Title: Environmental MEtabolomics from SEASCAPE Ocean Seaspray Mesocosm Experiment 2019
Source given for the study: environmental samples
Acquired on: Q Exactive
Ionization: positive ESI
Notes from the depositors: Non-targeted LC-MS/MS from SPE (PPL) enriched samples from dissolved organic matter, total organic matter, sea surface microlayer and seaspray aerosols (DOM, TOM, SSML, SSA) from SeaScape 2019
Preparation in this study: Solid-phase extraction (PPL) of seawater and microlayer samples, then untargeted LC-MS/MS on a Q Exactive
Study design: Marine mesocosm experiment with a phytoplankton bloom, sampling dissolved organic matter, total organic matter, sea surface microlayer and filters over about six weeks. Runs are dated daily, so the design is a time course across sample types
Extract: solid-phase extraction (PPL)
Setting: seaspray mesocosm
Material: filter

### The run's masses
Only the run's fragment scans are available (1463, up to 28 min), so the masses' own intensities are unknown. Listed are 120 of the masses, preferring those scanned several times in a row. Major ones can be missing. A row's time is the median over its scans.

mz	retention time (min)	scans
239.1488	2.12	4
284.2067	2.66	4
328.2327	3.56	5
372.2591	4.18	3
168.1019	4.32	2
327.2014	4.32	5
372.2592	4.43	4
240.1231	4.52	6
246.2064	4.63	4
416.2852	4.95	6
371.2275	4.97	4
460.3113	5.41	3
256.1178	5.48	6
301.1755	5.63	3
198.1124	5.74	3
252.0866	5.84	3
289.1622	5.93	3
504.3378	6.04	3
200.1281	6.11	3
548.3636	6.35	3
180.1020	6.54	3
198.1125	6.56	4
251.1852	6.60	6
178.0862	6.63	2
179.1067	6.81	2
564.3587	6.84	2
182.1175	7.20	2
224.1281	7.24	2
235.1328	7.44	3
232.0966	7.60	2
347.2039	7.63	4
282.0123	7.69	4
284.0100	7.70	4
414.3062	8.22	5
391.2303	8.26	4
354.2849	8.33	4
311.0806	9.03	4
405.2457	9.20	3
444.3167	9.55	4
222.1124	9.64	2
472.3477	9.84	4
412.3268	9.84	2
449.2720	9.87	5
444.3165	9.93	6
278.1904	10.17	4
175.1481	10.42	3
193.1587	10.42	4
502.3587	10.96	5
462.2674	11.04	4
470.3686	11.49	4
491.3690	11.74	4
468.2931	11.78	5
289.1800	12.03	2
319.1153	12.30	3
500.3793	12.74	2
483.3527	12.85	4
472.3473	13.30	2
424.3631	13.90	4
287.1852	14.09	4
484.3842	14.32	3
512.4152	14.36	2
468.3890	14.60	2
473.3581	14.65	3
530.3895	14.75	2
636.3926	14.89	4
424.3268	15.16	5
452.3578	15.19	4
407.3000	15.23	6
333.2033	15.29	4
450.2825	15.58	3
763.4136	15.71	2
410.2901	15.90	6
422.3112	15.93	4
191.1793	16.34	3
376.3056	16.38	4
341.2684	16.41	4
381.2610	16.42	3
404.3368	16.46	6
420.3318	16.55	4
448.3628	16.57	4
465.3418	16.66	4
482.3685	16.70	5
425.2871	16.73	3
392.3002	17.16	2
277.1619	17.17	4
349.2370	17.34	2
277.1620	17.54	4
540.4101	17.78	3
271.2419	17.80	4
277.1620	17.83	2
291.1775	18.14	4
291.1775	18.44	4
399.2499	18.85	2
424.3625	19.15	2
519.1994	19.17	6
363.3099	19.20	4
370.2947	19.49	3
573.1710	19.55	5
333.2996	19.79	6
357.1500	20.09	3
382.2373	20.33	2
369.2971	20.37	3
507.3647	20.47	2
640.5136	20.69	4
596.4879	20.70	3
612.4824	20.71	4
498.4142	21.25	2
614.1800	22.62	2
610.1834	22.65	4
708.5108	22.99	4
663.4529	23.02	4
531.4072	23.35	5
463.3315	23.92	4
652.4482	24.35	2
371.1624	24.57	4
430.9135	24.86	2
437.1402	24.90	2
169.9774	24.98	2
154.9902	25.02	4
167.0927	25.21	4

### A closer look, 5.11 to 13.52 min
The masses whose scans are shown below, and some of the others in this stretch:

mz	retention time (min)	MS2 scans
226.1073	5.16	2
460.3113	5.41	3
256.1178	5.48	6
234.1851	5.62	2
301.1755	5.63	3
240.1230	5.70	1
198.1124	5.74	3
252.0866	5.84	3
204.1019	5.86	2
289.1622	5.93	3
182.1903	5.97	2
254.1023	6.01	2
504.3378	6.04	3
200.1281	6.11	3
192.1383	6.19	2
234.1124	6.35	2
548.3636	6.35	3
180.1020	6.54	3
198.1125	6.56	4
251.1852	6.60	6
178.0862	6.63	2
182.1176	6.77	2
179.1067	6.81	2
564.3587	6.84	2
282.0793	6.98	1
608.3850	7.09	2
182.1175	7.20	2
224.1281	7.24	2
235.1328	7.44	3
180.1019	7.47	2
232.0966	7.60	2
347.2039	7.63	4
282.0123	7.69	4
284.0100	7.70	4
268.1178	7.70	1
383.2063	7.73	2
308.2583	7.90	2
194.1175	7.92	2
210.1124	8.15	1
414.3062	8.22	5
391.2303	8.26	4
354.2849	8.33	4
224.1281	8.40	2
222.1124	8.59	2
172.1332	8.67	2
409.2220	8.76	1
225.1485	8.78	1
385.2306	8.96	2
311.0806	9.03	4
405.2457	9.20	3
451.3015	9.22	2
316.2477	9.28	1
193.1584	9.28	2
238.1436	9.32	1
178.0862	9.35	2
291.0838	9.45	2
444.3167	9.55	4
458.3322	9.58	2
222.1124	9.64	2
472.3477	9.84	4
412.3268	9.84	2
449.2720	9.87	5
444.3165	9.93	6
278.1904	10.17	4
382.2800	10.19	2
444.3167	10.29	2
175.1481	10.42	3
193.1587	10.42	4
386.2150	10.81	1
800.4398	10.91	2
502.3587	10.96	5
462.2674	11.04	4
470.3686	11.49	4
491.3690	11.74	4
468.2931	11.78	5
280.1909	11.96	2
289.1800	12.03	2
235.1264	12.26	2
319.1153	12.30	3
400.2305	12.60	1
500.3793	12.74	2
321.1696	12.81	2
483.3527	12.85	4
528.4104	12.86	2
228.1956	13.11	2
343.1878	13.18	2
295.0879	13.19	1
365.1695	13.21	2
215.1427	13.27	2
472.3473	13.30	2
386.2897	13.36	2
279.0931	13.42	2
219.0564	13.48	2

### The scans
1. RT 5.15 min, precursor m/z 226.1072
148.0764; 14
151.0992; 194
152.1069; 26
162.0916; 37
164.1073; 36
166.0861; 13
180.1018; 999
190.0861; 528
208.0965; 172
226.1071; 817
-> C11H16NO4+; most likely C11H15NO4 as [M+H]+. No structure assigned. Confidence 0.99.
Fragment ions:
  226.1071 = C11H16NO4+ precursor
  208.0965 = C11H14NO3+ (H2O lost)
  190.0861 = C11H12NO2+ (2 H2O lost)
  180.1018 = C10H14NO2+ (CH2O2 lost)
  151.0992 = C9H13NO+•

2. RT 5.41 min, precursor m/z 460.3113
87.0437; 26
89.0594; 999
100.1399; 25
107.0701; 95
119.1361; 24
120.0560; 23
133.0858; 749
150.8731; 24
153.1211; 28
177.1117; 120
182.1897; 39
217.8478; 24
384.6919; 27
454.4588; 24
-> C20H46NO10+; most likely C20H42O10 as [M+NH4]+. No structure assigned. Confidence 0.97. Likely class: Organooxygen compounds.
Fragment ions:
  177.1117 = C8H17O4+
  133.0858 = C6H13O3+
  107.0701 = C4H11O3+
  89.0594 = C4H9O2+
Candidates for C20H42O10 [M+NH4]+, with the chance of each:
  OCCOCCOCCOCCOCCCCOCCOCCOCCOCCO: 0.48
  PEG-10EO, CCOCCOCCOCCOCCOCCOCCOCCOCCOCCO: 0.08
  none of these: 0.44

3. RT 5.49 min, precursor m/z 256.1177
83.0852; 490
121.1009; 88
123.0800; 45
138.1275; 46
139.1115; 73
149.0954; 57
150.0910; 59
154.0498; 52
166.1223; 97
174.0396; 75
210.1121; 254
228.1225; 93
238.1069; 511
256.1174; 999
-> Ion formula C12H18NO5+; adduct and structure open. Confidence 1.00.
Fragment ions:
  256.1174 = C12H18NO5+ precursor
  238.1069 = C12H16NO4+ (H2O lost)
  228.1225 = C11H18NO4+ (CO lost)
  210.1121 = C11H16NO3+ (CH2O2 lost)
  174.0396 = C6H8NO5+ (C6H10 lost)
  166.1223 = C10H16NO+ (C2H2O4 lost)
  154.0498 = C7H8NO3+
  150.0910 = C9H12NO+
  149.0954 = C10H13O+
  139.1115 = C9H15O+
  138.1275 = C9H16N+
  123.0800 = C8H11O+
  121.1009 = C9H13+
  83.0852 = C6H11+

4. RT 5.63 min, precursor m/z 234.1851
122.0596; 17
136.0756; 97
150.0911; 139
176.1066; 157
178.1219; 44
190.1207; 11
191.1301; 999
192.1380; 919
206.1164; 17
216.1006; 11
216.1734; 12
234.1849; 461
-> C15H24NO+; most likely C15H23NO as [M+H]+. No structure assigned. Confidence 0.98.
Fragment ions:
  234.1849 = C15H24NO+ precursor
  192.1380 = C12H18NO+ (C3H6 lost)
  191.1301 = C12H17NO+•
  178.1219 = C11H16NO+ (C4H8 lost)
  176.1066 = C11H14NO+ (C4H10 lost)
  150.0911 = C9H12NO+ (C6H12 lost)
  136.0756 = C8H10NO+ (C7H14 lost)

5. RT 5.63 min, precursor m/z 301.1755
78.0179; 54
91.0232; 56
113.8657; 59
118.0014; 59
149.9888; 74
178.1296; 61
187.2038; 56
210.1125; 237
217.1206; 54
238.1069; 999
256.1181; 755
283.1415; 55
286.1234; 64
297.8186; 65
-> Ion formula C14H25N2O5+; adduct and structure open. Confidence 0.98.
Fragment ions:
  256.1181 = C12H18NO5+ (C2H7N lost)
  238.1069 = C12H16NO4+
  210.1125 = C11H16NO3+ (C3H9NO2 lost)
  78.0179 = CH4NO3+

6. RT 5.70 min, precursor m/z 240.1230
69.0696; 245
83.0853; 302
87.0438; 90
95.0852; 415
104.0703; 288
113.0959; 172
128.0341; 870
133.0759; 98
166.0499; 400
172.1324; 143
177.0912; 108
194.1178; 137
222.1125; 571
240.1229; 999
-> C12H18NO4+; most likely C12H17NO4 as [M+H]+. No structure assigned. Confidence 0.84.
Fragment ions:
  240.1229 = C12H18NO4+ precursor
  222.1125 = C12H16NO3+ (H2O lost)
  194.1178 = C11H16NO2+ (CH2O2 lost)
  177.0912 = C11H13O2+ (CH5NO2 lost)
  166.0499 = C8H8NO3+ (C4H10O lost)
  128.0341 = C5H6NO3+
  113.0959 = C7H13O+
  104.0703 = C4H10NO2+
  95.0852 = C7H11+
  87.0438 = C4H7O2+
  83.0853 = C6H11+
  69.0696 = C5H9+

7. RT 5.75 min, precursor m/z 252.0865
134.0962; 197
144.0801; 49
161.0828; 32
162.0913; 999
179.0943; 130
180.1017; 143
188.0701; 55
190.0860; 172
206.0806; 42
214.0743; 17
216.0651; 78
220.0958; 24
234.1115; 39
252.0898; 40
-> C12H14NO5+; most likely C12H13NO5 as [M+H]+. No structure assigned. Confidence 0.95.
Fragment ions:
  216.0651 = C12H10NO3+ (2 H2O lost)
  206.0806 = C11H12NO3+ (CH2O2 lost)
  190.0860 = C11H12NO2+ (CH2O3 lost)
  188.0701 = C11H10NO2+ (CH2O2 + H2O lost)
  180.1017 = C10H14NO2+ (C2O3 lost)
  179.0943 = C10H13NO2+•
  162.0913 = C10H12NO+ (C2H2O4 lost)
  144.0801 = C10H10N+
  134.0962 = C9H12N+

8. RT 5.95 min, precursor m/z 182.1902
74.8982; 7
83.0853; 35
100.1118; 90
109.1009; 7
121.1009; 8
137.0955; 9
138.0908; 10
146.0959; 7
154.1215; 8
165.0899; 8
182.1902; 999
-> Ion formula C12H24N+; adduct and structure open. Confidence 1.00.
Fragment ions:
  182.1902 = C12H24N+ precursor
  109.1009 = C8H13+ (C4H11N lost)
  100.1118 = C6H14N+ (C6H10 lost)
  83.0853 = C6H11+ (C6H13N lost)

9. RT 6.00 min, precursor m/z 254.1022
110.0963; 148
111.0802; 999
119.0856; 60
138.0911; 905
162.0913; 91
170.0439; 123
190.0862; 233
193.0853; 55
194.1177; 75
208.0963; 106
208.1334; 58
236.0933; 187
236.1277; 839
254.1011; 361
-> Ion formula C12H16NO5+; adduct and structure open. Confidence 0.94.
Fragment ions:
  254.1011 = C12H16NO5+ precursor
  208.0963 = C11H14NO3+ (CH2O2 lost)
  193.0853 = C11H13O3+ (CH3NO2 lost)
  190.0862 = C11H12NO2+ (CH2O2 + H2O lost)
  170.0439 = C7H8NO4+ (C5H8O lost)
  162.0913 = C10H12NO+ (C2H4O4 lost)
  138.0911 = C8H12NO+
  119.0856 = C9H11+
  111.0802 = C7H11O+
  110.0963 = C7H12N+

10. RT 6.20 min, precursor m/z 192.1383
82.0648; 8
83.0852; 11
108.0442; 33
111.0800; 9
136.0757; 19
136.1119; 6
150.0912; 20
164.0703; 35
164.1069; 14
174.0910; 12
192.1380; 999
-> Ion formula C12H18NO+; adduct and structure open. Confidence 0.99.
Fragment ions:
  192.1380 = C12H18NO+ precursor
  164.1069 = C10H14NO+ (C2H4 lost)
  150.0912 = C9H12NO+ (C3H6 lost)
  136.1119 = C9H14N+ (C3H4O lost)
  136.0757 = C8H10NO+ (C4H8 lost)
  111.0800 = C7H11O+ (C5H7N lost)
  108.0442 = C6H6NO+ (C6H12 lost)
  83.0852 = C6H11+
  82.0648 = C5H8N+

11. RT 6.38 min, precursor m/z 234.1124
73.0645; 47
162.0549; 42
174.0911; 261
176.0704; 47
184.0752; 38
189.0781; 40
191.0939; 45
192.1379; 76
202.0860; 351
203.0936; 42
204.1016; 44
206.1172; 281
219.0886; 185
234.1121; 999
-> Ion formula C13H16NO3+; adduct and structure open. Confidence 1.00.
Fragment ions:
  234.1121 = C13H16NO3+ precursor
  219.0886 = C12H13NO3+•
  206.1172 = C12H16NO2+ (CO lost)
  204.1016 = C12H14NO2+ (CH2O lost)
  203.0936 = C12H13NO2+•
  202.0860 = C12H12NO2+ (CH4O lost)
  191.0939 = C11H13NO2+•
  189.0781 = C11H11NO2+•
  184.0752 = C12H10NO+
  176.0704 = C10H10NO2+ (C3H6O lost)
  174.0911 = C11H12NO+ (C2H4O2 lost)
  162.0549 = C9H8NO2+ (C4H8O lost)
  73.0645 = C4H9O+

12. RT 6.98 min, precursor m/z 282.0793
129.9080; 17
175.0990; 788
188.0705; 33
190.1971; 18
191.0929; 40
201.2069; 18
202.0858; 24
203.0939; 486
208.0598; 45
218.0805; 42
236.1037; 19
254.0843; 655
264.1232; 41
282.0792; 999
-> Best ion formula, uncertain: C13H16NO4S+. Confidence 0.79.
Fragment ions:
  282.0792 = C13H16NO4S+ precursor
  254.0843 = C12H16NO3S+ (CO lost)
  218.0805 = C12H12NO3+ (CH4OS lost)
  208.0598 = C10H10NO4+ (C3H6S lost)
  203.0939 = C12H13NO2+•
  188.0705 = C11H10NO2+ (C2H6O2S lost)
  175.0990 = C11H13NO+•

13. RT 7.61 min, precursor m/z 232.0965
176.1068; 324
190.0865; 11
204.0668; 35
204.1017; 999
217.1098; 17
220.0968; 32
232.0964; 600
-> Best ion formula, uncertain: C13H14NO3+. Confidence 0.54.
Fragment ions:
  232.0964 = C13H14NO3+ precursor
  204.1017 = C12H14NO2+ (CO lost)
  176.1068 = C11H14NO+ (C2O2 lost)

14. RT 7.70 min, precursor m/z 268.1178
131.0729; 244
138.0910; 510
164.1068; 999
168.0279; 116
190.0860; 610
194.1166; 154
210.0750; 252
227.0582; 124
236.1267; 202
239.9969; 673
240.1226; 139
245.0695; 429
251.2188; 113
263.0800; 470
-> C13H18NO5+; most likely C13H17NO5 as [M+H]+. No structure assigned. Confidence 0.81.
Fragment ions:
  240.1226 = C12H18NO4+ (CO lost)
  210.0750 = C10H12NO4+ (C3H6O lost)
  194.1166 = C11H16NO2+ (C2H2O3 lost)
  190.0860 = C11H12NO2+ (C2H6O3 lost)
  164.1068 = C10H14NO+
  138.0910 = C8H12NO+
  131.0729 = C9H9N+•

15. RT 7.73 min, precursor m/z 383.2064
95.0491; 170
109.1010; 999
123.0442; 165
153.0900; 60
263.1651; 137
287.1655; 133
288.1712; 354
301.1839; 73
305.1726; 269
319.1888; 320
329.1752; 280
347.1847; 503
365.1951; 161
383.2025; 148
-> C20H31O7+; most likely C20H30O7 as [M+H]+. No structure assigned. Confidence 0.79.
Fragment ions:
  383.2025 = C20H31O7+ precursor
  365.1951 = C20H29O6+ (H2O lost)
  347.1847 = C20H27O5+ (2 H2O lost)
  329.1752 = C20H25O4+ (3 H2O lost)
  319.1888 = C19H27O4+ (CH2O2 + H2O lost)
  288.1712 = C18H24O3+•
  153.0900 = C9H13O2+
  123.0442 = C7H7O2+
  109.1010 = C8H13+
  95.0491 = C6H7O+

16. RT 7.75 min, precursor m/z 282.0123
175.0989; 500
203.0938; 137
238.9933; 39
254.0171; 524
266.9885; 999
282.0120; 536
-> C12H13BrNO2+; most likely C12H12BrNO2 as [M+H]+. No structure assigned. Confidence 0.99. Likely class: Indoles and derivatives.
Fragment ions:
  282.0120 = C12H13BrNO2+ precursor
  266.9885 = C11H10BrNO2+•
  254.0171 = C11H13BrNO+ (CO lost)
  203.0938 = C12H13NO2+•
  175.0989 = C11H13NO+•

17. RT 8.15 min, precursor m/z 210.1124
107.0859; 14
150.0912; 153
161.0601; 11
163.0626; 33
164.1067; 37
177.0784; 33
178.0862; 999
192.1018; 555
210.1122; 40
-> C11H16NO3+; most likely C11H15NO3 as [M+H]+. No structure assigned. Confidence 0.81.
Fragment ions:
  210.1122 = C11H16NO3+ precursor
  192.1018 = C11H14NO2+ (H2O lost)
  178.0862 = C10H12NO2+ (CH4O lost)
  150.0912 = C9H12NO+ (C2H4O2 lost)

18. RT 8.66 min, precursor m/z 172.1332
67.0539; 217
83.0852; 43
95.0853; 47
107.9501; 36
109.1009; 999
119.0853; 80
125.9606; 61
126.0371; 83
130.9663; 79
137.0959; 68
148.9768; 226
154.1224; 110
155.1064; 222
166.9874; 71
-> Ion formula C9H18NO2+; adduct and structure open. Confidence 1.00. Likely class: Lactones.
Fragment ions:
  155.1064 = C9H15O2+ (NH3 lost)
  154.1224 = C9H16NO+ (H2O lost)
  137.0959 = C9H13O+ (H2O + NH3 lost)
  119.0853 = C9H11+ (2 H2O + NH3 lost)
  109.1009 = C8H13+ (CH5NO2 lost)
  95.0853 = C7H11+ (C2H7NO2 lost)
  83.0852 = C6H11+ (C3H7NO2 lost)
  67.0539 = C5H7+

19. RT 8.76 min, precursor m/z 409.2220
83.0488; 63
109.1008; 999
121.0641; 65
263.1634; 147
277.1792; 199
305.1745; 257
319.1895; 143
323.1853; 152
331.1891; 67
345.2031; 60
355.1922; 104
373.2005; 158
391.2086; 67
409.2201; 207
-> Ion formula C22H33O7+; adduct and structure open. Confidence 0.97.
Fragment ions:
  409.2201 = C22H33O7+ precursor
  373.2005 = C22H29O5+ (2 H2O lost)
  331.1891 = C20H27O4+ (C2H6O3 lost)
  323.1853 = C18H27O5+ (C4H6O2 lost)
  319.1895 = C19H27O4+ (C3H6O3 lost)
  305.1745 = C18H25O4+
  277.1792 = C17H25O3+
  263.1634 = C16H23O3+
  121.0641 = C8H9O+
  109.1008 = C8H13+
  83.0488 = C5H7O+

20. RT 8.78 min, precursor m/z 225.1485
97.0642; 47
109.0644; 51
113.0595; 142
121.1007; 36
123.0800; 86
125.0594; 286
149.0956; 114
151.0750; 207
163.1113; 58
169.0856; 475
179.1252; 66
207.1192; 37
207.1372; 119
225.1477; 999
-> Ion formula C13H21O3+; adduct and structure open. Confidence 1.00.
Fragment ions:
  225.1477 = C13H21O3+ precursor
  207.1372 = C13H19O2+ (H2O lost)
  169.0856 = C9H13O3+ (C4H8 lost)
  163.1113 = C11H15O+ (C2H6O2 lost)
  151.0750 = C9H11O2+ (C4H10O lost)
  149.0956 = C10H13O+ (C3H8O2 lost)
  125.0594 = C7H9O2+
  123.0800 = C8H11O+
  121.1007 = C9H13+
  113.0595 = C6H9O2+
  109.0644 = C7H9O+
  97.0642 = C6H9O+

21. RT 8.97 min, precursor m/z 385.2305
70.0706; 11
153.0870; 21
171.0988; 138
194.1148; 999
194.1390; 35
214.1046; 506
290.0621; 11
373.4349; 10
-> Tentative formulas, best first: C17H34N2NaO6+ 0.11.

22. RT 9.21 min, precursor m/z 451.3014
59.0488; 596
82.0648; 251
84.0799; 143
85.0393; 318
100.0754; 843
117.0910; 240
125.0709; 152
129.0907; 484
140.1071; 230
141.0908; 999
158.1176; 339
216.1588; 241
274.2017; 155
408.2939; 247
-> Tentative formulas, best first: C21H43N2O8+ 0.36. By mass alone: 158.1176 C8H16NO2+, 141.0908 C8H13O2+, 140.1071 C8H14NO+, 129.0907 C7H13O2+, 125.0709 C6H9N2O+, 117.0910 C6H13O2+, 100.0754 C5H10NO+, 85.0393 C3H5N2O+, 82.0648 C5H8N+, 59.0488 C3H7O+.

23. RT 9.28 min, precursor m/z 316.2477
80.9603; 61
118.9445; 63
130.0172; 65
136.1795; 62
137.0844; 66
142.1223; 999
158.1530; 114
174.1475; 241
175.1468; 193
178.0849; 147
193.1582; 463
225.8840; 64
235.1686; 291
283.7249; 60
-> Tentative formulas, best first: C17H34NO4+ 0.11. By mass alone: 142.1223 C8H16NO+.

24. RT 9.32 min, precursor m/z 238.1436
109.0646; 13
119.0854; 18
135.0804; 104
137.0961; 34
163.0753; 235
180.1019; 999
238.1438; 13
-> Ion formula C13H20NO3+; adduct and structure open. Confidence 0.99.
Fragment ions:
  238.1438 = C13H20NO3+ precursor
  180.1019 = C10H14NO2+ (C3H6O lost)
  163.0753 = C10H11O2+ (C3H9NO lost)
  135.0804 = C9H11O+

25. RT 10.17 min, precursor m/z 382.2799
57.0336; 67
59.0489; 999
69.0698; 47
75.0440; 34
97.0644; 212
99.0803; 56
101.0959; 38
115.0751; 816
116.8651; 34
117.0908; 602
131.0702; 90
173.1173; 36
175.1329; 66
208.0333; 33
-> C18H40NO7+; most likely C18H36O7 as [M+NH4]+. No structure assigned. Confidence 0.97. Likely class: Organooxygen compounds.
Fragment ions:
  175.1329 = C9H19O3+
  131.0702 = C6H11O3+
  117.0908 = C6H13O2+
  115.0751 = C6H11O2+
  99.0803 = C6H11O+
  97.0644 = C6H9O+
  69.0698 = C5H9+
  59.0489 = C3H7O+
  57.0336 = C3H5O+

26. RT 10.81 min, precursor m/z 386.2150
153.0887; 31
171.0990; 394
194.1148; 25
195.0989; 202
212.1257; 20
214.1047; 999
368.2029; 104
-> Formula only (level 4): C17H33NO7, [M+Na]+.
Fragment ions:
  368.2029 = C17H31NNaO6+ (H2O lost)
  214.1047 = C8H17NNaO4+
  195.0989 = C9H16NaO3+
  171.0990 = C7H16NaO3+

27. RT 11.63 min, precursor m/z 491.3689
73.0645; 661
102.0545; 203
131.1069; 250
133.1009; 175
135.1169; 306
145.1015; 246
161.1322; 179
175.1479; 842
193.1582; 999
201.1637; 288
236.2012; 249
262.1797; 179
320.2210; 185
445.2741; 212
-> Tentative formulas, best first: C25H51N2O7+ 0.37. By mass alone: 161.1322 C12H17+, 145.1015 C11H13+, 135.1169 C10H15+, 133.1009 C10H13+, 131.1069 C7H15O2+, 102.0545 C4H8NO2+, 73.0645 C4H9O+.

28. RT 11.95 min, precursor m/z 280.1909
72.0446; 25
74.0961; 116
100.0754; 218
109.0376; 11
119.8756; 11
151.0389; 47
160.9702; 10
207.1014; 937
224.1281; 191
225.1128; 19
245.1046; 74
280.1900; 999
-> C16H26NO3+; most likely C16H25NO3 as [M+H]+. No structure assigned. Confidence 0.98.
Fragment ions:
  280.1900 = C16H26NO3+ precursor
  224.1281 = C12H18NO3+ (C4H8 lost)
  207.1014 = C12H15O3+ (C4H11N lost)
  151.0389 = C8H7O3+
  100.0754 = C5H10NO+
  74.0961 = C4H12N+
Candidates for C16H25NO3 [M+H]+, with the chance of each:
  4-butoxy-N,N-diethyl-3-methoxybenzamide, CCCCOc1ccc(C(=O)N(CC)CC)cc1OC: 0.24
  none of these: 0.76

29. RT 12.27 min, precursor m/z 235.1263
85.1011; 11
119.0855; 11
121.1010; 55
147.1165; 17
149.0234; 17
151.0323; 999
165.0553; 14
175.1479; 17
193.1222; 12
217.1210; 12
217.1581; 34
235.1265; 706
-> C13H19N2S+; most likely C13H18N2S as [M+H]+. No structure assigned. Confidence 0.89.
Fragment ions:
  235.1265 = C13H19N2S+ precursor
  151.0323 = C7H7N2S+ (C6H12 lost)
  121.1010 = C9H13+

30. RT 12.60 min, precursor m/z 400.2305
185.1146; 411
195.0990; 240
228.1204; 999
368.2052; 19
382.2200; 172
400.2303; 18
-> C18H35NNaO7+; most likely C18H35NO7 as [M+Na]+. No structure assigned. Confidence 0.83.
Fragment ions:
  400.2303 = C18H35NNaO7+ precursor
  382.2200 = C18H33NNaO6+ (H2O lost)
  228.1204 = C9H19NNaO4+
  195.0990 = C9H16NaO3+
  185.1146 = C8H18NaO3+

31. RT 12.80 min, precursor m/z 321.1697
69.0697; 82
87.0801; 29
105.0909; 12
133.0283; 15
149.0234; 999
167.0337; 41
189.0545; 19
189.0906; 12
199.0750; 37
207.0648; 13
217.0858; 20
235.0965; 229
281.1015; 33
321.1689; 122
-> Best ion formula, uncertain: C18H25O5+. Confidence 0.83.
Fragment ions:
  321.1689 = C18H25O5+ precursor
  235.0965 = C13H15O4+ (C5H10O lost)
  167.0337 = C8H7O4+
  149.0234 = C8H5O3+
  69.0697 = C5H9+
Candidates, with the chance of each:
  bis(3-hydroxy-2,2-dimethylpropyl) benzene-1,2-dicarboxylate, CC(C)(CO)COC(=O)c1ccccc1C(=O)OCC(C)(C)CO as [M+H-H2O]+: 0.06
  O=C1OCCCCCOCCCCCOC(=O)c2ccccc21 as [M+H]+ (in silico): 0.04
  none of these: 0.90

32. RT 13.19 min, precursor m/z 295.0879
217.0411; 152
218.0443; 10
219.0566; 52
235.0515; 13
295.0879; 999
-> C18H16O2P+; most likely C18H15O2P as [M+H]+. No structure assigned. Confidence 0.96. Likely class: Benzene and substituted derivatives.
Fragment ions:
  295.0879 = C18H16O2P+ precursor
  219.0566 = C12H12O2P+ (C6H4 lost)
  217.0411 = C12H10O2P+ (C6H6 lost)

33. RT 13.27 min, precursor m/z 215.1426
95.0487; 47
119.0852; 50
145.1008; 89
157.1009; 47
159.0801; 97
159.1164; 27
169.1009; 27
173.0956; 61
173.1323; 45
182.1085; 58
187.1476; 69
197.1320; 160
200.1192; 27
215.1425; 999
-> Ion formula C15H19O+; adduct and structure open. Confidence 1.00. Likely class: Prenol lipids.
Fragment ions:
  215.1425 = C15H19O+ precursor
  200.1192 = C14H16O+•
  197.1320 = C15H17+ (H2O lost)
  187.1476 = C14H19+ (CO lost)
  182.1085 = C14H14+•
  173.1323 = C13H17+ (C2H2O lost)
  173.0956 = C12H13O+ (C3H6 lost)
  169.1009 = C13H13+ (C2H6O lost)
  159.1164 = C12H15+ (C3H4O lost)
  159.0801 = C11H11O+ (C4H8 lost)
  157.1009 = C12H13+ (C3H6O lost)
  145.1008 = C11H13+ (C4H6O lost)
  119.0852 = C9H11+ (C6H8O lost)
  95.0487 = C6H7O+

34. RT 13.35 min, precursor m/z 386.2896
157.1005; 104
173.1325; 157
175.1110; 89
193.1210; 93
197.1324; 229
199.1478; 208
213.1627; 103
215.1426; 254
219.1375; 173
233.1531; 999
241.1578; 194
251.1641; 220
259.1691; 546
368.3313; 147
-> Tentative formulas, best first: C21H40NO5+ 0.10. By mass alone: 173.1325 C13H17+, 157.1005 C12H13+.

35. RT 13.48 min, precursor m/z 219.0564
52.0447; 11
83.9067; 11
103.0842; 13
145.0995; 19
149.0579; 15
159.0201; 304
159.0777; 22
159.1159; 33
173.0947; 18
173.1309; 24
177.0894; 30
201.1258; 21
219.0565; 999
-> Best ion formula, uncertain: C12H12O2P+. This scan alone may not settle the call.

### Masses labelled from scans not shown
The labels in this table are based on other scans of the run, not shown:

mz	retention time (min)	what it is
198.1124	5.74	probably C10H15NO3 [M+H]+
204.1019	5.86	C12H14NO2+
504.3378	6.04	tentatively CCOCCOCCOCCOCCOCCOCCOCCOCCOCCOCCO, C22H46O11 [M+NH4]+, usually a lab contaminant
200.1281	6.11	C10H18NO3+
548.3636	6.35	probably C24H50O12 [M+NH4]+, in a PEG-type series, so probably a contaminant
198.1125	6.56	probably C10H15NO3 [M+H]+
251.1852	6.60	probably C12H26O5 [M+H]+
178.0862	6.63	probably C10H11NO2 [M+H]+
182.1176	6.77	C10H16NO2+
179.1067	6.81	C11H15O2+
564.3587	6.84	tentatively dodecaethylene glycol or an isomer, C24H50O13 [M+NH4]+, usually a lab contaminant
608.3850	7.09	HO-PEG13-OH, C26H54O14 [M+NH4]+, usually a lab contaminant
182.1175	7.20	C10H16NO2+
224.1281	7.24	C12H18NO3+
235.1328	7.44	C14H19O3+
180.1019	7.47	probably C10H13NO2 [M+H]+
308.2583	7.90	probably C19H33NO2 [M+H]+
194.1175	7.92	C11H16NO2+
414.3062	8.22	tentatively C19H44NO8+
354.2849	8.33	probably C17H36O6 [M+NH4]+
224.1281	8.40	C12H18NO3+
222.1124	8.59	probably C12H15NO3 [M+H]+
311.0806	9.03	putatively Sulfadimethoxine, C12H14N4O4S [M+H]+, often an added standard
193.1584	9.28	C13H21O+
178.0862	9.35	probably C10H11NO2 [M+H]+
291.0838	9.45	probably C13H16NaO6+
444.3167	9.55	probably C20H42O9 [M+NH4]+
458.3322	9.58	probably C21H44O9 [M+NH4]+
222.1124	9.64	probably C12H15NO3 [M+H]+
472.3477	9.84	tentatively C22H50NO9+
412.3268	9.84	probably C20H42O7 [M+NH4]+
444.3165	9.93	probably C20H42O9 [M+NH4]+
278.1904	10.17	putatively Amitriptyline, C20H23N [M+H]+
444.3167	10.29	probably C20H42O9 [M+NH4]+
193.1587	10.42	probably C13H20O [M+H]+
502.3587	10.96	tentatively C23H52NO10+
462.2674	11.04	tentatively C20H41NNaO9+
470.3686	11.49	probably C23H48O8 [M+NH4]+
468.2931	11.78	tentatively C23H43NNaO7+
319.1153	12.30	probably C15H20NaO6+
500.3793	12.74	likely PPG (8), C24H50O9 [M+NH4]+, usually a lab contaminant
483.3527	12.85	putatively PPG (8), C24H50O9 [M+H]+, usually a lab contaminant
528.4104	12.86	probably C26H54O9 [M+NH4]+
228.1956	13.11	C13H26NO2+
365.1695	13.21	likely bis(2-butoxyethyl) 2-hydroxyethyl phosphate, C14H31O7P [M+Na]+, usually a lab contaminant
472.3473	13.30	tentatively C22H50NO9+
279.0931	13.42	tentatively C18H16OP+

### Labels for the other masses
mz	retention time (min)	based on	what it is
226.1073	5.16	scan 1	probably C11H15NO4 [M+H]+
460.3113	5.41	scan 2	probably C20H42O10 [M+NH4]+, in a PEG-type series, so probably a contaminant
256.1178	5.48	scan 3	C12H18NO5+
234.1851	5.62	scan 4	probably C15H23NO [M+H]+
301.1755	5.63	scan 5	C14H25N2O5+
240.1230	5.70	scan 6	probably C12H17NO4 [M+H]+
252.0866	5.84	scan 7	probably C12H13NO5 [M+H]+
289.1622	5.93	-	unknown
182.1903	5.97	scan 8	C12H24N+
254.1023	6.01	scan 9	C12H16NO5+
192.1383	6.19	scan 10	C12H18NO+
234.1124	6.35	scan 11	C13H16NO3+
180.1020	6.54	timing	probably [M+H-H2O]+ of the molecule that gives 198.1125 (C10H15NO3)
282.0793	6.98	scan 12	tentatively C13H16NO4S+
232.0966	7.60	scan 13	tentatively C13H14NO3+
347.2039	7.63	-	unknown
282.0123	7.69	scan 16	probably C12H12BrNO2 [M+H]+
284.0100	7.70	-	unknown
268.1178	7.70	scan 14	probably C13H17NO5 [M+H]+
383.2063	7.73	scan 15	probably C20H30O7 [M+H]+
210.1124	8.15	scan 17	probably C11H15NO3 [M+H]+
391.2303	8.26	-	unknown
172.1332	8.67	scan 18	C9H18NO2+
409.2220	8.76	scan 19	C22H33O7+
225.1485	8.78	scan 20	C13H21O3+
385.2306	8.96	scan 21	unknown
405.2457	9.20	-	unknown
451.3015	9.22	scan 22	unknown
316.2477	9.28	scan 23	unknown
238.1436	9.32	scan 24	C13H20NO3+
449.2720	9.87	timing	probably [M+Na]+ of the molecule that gives 444.3165 (C20H42O9)
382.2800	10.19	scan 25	probably C18H36O7 [M+NH4]+
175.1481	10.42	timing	probably [M+H-H2O]+ of the molecule that gives 193.1587 (C13H20O)
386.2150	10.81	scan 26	probably C17H33NO7 [M+Na]+
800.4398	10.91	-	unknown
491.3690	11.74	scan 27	unknown
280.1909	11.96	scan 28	probably C16H25NO3 [M+H]+
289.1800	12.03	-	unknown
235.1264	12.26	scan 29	probably C13H18N2S [M+H]+
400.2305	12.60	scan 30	probably C18H35NO7 [M+Na]+
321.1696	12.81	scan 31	tentatively C18H25O5+
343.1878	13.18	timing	probably [M+H]+ of the molecule that gives 365.1695 (likely bis(2-butoxyethyl) 2-hydroxyethyl phosphate), usually a lab contaminant
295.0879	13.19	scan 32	probably C18H15O2P [M+H]+
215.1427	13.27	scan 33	C15H19O+
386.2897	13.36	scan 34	unknown
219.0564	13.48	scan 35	tentatively C12H12O2P+

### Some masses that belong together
- At 6.56 min, 2 masses probably come from one molecule, C10H15NO3: 198.1125 [M+H]+ and 180.1020 [M+H-H2O]+.
- At 9.93 min, 2 masses probably come from one molecule, C20H42O9: 444.3165 [M+NH4]+ and 449.2720 [M+Na]+.
- At 10.42 min, 2 masses probably come from one molecule, C13H20O: 193.1587 [M+H]+ and 175.1481 [M+H-H2O]+.
- At 13.21 min, 2 masses probably come from one molecule, likely bis(2-butoxyethyl) 2-hydroxyethyl phosphate (C14H31O7P), usually a lab contaminant: 365.1695 [M+Na]+ and 343.1878 [M+H]+.